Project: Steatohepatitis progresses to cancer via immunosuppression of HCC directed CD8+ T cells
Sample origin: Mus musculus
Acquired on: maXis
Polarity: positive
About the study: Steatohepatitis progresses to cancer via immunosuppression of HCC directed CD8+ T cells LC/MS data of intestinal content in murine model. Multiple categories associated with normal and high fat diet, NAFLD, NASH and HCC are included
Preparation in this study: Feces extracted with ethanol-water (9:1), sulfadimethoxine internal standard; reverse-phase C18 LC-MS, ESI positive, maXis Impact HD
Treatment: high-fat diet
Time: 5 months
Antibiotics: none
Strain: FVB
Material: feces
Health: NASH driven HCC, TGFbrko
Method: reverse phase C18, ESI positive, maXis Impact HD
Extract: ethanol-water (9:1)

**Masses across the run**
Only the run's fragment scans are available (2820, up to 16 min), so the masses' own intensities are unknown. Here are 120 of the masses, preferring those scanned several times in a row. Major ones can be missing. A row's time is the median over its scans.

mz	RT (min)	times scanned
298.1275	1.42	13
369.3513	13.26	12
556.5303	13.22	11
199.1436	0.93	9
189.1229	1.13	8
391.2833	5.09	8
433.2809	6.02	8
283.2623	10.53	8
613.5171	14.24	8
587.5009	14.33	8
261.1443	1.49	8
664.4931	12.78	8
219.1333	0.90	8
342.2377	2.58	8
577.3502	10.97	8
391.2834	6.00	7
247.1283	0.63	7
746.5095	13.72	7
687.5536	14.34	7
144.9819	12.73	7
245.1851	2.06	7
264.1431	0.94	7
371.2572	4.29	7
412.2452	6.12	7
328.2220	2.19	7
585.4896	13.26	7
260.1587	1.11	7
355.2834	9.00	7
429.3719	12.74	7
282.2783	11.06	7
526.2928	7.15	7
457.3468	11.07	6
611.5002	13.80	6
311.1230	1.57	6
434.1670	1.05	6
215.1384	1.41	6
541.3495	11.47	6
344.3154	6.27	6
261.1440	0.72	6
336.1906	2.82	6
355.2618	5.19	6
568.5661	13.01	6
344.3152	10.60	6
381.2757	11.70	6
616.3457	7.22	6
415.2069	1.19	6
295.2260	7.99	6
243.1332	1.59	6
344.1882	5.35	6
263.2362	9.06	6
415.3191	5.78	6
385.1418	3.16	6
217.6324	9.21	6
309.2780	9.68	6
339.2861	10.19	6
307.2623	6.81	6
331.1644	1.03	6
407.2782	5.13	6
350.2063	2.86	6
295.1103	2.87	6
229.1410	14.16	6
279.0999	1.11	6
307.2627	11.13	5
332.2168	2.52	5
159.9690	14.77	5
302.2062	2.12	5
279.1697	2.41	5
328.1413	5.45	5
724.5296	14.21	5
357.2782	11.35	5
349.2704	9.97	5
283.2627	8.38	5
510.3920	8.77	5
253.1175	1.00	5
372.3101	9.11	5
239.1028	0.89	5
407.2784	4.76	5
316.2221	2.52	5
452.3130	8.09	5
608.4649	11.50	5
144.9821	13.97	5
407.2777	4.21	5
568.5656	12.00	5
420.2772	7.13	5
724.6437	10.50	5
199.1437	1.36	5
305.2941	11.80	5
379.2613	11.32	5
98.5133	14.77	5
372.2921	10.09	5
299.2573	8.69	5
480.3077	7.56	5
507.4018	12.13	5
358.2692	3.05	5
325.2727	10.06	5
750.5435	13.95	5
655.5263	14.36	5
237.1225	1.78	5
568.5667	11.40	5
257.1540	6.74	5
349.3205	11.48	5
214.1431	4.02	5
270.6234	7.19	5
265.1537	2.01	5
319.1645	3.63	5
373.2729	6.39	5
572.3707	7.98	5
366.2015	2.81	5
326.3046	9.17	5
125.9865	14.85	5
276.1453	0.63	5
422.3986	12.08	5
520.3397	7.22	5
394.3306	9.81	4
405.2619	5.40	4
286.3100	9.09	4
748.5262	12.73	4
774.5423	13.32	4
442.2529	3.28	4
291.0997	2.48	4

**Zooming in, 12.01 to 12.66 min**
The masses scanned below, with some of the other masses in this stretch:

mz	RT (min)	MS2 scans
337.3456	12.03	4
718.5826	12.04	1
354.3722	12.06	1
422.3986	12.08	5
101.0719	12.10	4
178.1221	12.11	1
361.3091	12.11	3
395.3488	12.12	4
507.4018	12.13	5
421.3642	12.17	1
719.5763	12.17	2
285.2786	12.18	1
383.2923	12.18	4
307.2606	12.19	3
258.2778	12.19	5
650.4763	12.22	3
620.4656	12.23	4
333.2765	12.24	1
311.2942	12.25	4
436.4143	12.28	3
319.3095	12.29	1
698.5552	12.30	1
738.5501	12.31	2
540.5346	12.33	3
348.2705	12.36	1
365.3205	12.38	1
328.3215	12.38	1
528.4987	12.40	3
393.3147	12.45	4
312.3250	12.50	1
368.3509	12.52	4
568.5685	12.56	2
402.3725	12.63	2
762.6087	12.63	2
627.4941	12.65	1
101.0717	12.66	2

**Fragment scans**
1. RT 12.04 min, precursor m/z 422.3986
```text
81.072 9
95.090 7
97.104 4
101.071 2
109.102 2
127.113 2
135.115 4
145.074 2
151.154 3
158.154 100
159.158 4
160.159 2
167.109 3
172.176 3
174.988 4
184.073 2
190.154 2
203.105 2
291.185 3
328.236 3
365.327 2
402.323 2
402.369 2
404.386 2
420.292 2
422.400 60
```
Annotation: Ion formula C27H52NO2+; adduct and structure open. Confidence 0.91.
Peaks: 158.154 C9H20NO+ | 422.400 C27H52NO2+ (precursor)

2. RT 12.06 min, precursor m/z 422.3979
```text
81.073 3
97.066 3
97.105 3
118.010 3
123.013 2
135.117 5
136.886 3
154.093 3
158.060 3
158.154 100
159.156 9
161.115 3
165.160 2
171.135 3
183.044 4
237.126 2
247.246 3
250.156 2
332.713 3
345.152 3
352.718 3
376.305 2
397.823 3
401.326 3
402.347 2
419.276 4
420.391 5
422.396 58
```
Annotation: Fragments with one fitting formula: 135.117 C10H15+. Tentative formulas, best first: C27H52NO2+, score 0.42. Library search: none.

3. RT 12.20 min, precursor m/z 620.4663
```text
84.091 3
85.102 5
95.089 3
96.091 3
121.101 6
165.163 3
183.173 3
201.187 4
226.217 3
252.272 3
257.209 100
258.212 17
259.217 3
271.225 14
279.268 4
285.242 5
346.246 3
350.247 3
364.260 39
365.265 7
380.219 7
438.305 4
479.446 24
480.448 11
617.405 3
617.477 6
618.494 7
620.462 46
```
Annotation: Ion formula C33H67NO7P+; adduct and structure open. A better scan would help confirm this.

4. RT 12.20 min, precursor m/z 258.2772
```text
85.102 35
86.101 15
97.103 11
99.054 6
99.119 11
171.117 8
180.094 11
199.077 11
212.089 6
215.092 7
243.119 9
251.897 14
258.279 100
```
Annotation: No confident formula. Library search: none.

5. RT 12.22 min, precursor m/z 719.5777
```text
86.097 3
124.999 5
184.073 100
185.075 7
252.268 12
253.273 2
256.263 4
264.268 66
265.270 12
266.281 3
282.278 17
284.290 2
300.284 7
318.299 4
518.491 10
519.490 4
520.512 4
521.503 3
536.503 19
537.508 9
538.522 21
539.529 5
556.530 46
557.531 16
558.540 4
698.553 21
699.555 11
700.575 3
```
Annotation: Tentatively the lipid PC O-32:1 (C40H80NO7P, [M+H]+). The selected precursor is its M+1 isotope peak. Confidence 0.56.

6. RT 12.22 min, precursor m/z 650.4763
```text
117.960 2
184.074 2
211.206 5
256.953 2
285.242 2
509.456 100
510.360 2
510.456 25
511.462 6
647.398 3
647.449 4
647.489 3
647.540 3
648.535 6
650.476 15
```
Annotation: Lipid: PE 29:0 (C34H68NO8P, [M+H]+).
Peaks: 211.206 C14H27O+ | 509.456 C32H61O4+ | 650.476 C34H69NO8P+ (precursor)

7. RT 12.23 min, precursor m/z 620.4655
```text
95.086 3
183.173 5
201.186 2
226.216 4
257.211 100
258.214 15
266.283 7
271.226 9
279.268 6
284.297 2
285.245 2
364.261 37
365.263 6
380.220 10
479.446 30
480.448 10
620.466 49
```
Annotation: Tentatively the lipid PE O-28:1 (C33H66NO7P, [M+H]+). Confidence 0.56.
Peaks: 257.211 C15H29O3+ | 279.268 C19H35O+ | 364.261 C18H39NO4P+ | 380.220 C17H35NO6P+ | 479.446 C31H59O3+ | 620.466 C33H67NO7P+ (precursor)

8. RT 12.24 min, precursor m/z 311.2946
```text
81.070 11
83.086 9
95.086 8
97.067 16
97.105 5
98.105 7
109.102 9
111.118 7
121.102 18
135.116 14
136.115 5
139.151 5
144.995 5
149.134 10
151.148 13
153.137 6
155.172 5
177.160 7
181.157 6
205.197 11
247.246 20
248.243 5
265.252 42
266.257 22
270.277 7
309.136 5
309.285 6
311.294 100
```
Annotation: Likely formula C20H38O2 ([M+H]+, ion C20H39O2+).

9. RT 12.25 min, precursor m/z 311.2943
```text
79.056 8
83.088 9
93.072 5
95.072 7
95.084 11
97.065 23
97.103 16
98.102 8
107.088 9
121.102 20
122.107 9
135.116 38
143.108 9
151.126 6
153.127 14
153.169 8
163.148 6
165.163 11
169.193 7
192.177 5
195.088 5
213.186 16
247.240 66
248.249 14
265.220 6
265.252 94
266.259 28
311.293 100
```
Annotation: Likely formula C20H38O2 ([M+H]+, ion C20H39O2+).

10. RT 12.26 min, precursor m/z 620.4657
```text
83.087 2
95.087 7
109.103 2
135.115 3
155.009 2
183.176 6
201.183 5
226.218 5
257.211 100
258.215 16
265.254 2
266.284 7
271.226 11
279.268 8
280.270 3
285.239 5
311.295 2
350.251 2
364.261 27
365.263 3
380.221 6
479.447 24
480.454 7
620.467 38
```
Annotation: Tentatively the lipid PE O-28:1 (C33H66NO7P, [M+H]+). Confidence 0.56.
Peaks: 183.176 C12H23O+ | 226.218 C14H28NO+ | 257.211 C15H29O3+ | 266.284 C18H36N+ | 271.226 C16H31O3+ | 279.268 C19H35O+ | 364.261 C18H39NO4P+ | 380.221 C17H35NO6P+ | 479.447 C31H59O3+ | 620.467 C33H67NO7P+ (precursor)

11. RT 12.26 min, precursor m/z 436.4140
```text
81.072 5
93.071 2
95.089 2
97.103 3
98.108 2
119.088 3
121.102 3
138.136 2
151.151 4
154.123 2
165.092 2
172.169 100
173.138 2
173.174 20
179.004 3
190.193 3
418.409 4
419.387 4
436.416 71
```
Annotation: Tentative formulas, best first: C28H54NO2+, score 0.68. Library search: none.

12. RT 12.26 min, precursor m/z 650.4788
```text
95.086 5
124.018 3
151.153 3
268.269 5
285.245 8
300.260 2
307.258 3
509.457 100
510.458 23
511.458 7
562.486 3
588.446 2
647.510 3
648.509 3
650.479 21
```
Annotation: Ion formula C34H69NO8P+; adduct and structure open. Confidence 1.00.
Peaks: 95.086 C7H11+ | 509.457 C32H61O4+ | 650.479 C34H69NO8P+ (precursor)

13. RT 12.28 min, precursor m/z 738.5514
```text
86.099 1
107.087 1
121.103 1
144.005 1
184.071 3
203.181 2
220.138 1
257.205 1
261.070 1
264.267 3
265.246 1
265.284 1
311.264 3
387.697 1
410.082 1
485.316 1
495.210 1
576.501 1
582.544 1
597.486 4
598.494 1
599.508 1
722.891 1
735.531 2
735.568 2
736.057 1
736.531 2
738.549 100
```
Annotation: Losses from the precursor: C6H10O5 to 576.501. No confident formula. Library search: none.

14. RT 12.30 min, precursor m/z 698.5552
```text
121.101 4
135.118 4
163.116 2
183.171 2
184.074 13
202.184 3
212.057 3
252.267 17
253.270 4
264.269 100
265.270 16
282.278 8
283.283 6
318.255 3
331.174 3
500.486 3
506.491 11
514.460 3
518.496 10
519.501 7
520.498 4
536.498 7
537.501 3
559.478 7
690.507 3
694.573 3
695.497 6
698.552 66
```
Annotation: [M+H]+ of HexCer 18:1;O2/16:1, C40H75NO8 (rule-based lipid annotation). Double-bond positions are not determined.
Peaks: 264.269 C18H34N+ | 506.491 C33H64NO2+ | 518.496 C34H64NO2+ | 698.552 C40H76NO8+ (precursor)

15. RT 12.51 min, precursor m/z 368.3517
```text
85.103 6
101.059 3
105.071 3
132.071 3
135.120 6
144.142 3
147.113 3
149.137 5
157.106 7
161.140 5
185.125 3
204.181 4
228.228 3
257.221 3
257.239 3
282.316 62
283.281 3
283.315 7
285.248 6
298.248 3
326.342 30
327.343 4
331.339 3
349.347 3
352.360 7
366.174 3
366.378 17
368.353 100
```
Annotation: Ion formula C23H46NO2+; adduct and structure open. Confidence 0.91.
Peaks: 101.059 C5H9O2+ | 105.071 C8H9+ | 282.316 C19H40N+ loss of C4H6O2 | 326.342 C21H44NO+ loss of C2H2O | 368.353 C23H46NO2+ (precursor)

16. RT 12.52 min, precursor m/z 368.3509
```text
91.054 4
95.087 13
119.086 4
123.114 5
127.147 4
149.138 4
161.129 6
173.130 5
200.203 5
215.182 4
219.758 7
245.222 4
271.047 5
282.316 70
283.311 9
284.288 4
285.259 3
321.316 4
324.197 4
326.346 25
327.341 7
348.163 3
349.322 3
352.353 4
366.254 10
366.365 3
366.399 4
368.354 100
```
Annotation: Ion formula C23H46NO2+; adduct and structure open. Confidence 0.90.
Peaks: 91.054 C7H7+ | 119.086 C9H11+ | 282.316 C19H40N+ loss of C4H6O2 | 321.316 C22H41O+ loss of CH5NO | 368.354 C23H46NO2+ (precursor)

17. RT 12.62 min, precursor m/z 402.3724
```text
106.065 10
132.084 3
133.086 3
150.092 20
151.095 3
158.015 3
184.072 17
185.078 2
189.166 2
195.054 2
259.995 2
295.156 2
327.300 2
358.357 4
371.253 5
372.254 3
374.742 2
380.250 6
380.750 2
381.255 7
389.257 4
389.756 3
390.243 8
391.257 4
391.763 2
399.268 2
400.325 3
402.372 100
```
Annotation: Fragments with one fitting formula: 150.092 C9H12NO+, 106.065 C7H8N+. No confident formula. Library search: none.

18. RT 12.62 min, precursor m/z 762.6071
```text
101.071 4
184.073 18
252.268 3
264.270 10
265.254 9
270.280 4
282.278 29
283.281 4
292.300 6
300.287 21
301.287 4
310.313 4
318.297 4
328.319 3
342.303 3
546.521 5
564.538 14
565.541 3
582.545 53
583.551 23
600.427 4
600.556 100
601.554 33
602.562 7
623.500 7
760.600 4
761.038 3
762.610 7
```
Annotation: Likely formula C42H83NO10 ([M+H]+, ion C42H84NO10+). Confidence 0.97.
Peaks: 264.270 C18H34N+ | 265.254 C18H33O+ | 292.300 C20H38N+ | 564.538 C36H70NO3+ | 582.545 C36H72NO4+ | 600.556 C36H74NO5+ | 601.554 C40H73O3+ | 762.610 C42H84NO10+ (precursor)

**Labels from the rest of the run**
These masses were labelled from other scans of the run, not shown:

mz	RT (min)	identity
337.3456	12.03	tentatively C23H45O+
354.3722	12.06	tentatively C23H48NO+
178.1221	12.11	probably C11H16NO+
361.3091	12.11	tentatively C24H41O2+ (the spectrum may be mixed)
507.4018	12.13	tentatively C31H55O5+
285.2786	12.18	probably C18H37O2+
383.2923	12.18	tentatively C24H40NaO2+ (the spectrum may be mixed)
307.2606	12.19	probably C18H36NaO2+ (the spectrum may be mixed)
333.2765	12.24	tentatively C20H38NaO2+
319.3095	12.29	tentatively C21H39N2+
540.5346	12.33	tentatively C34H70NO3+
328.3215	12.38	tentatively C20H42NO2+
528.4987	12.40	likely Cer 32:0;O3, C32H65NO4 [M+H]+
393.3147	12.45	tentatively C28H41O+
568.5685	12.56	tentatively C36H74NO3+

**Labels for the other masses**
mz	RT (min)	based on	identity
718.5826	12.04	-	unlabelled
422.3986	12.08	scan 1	C27H52NO2+
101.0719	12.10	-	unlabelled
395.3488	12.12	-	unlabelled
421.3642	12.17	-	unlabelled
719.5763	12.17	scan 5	perhaps an isotope peak of C40H81NO7P+
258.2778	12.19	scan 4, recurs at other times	unlabelled (perhaps background, or a peak's tail)
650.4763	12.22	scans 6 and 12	PE 29:0, C34H68NO8P [M+H]+
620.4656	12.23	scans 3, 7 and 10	tentatively PE O-28:1, C33H66NO7P [M+H]+
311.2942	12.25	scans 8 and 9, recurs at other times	probably C20H38O2 [M+H]+ (perhaps background, or a peak's tail)
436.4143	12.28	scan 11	unlabelled
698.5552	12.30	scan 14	HexCer 18:1;O2/16:1, C40H75NO8 [M+H]+
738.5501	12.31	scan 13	unlabelled
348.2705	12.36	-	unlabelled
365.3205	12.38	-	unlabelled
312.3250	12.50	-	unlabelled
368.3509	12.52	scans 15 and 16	C23H46NO2+
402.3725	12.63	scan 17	unlabelled
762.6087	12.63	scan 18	probably C42H83NO10 [M+H]+
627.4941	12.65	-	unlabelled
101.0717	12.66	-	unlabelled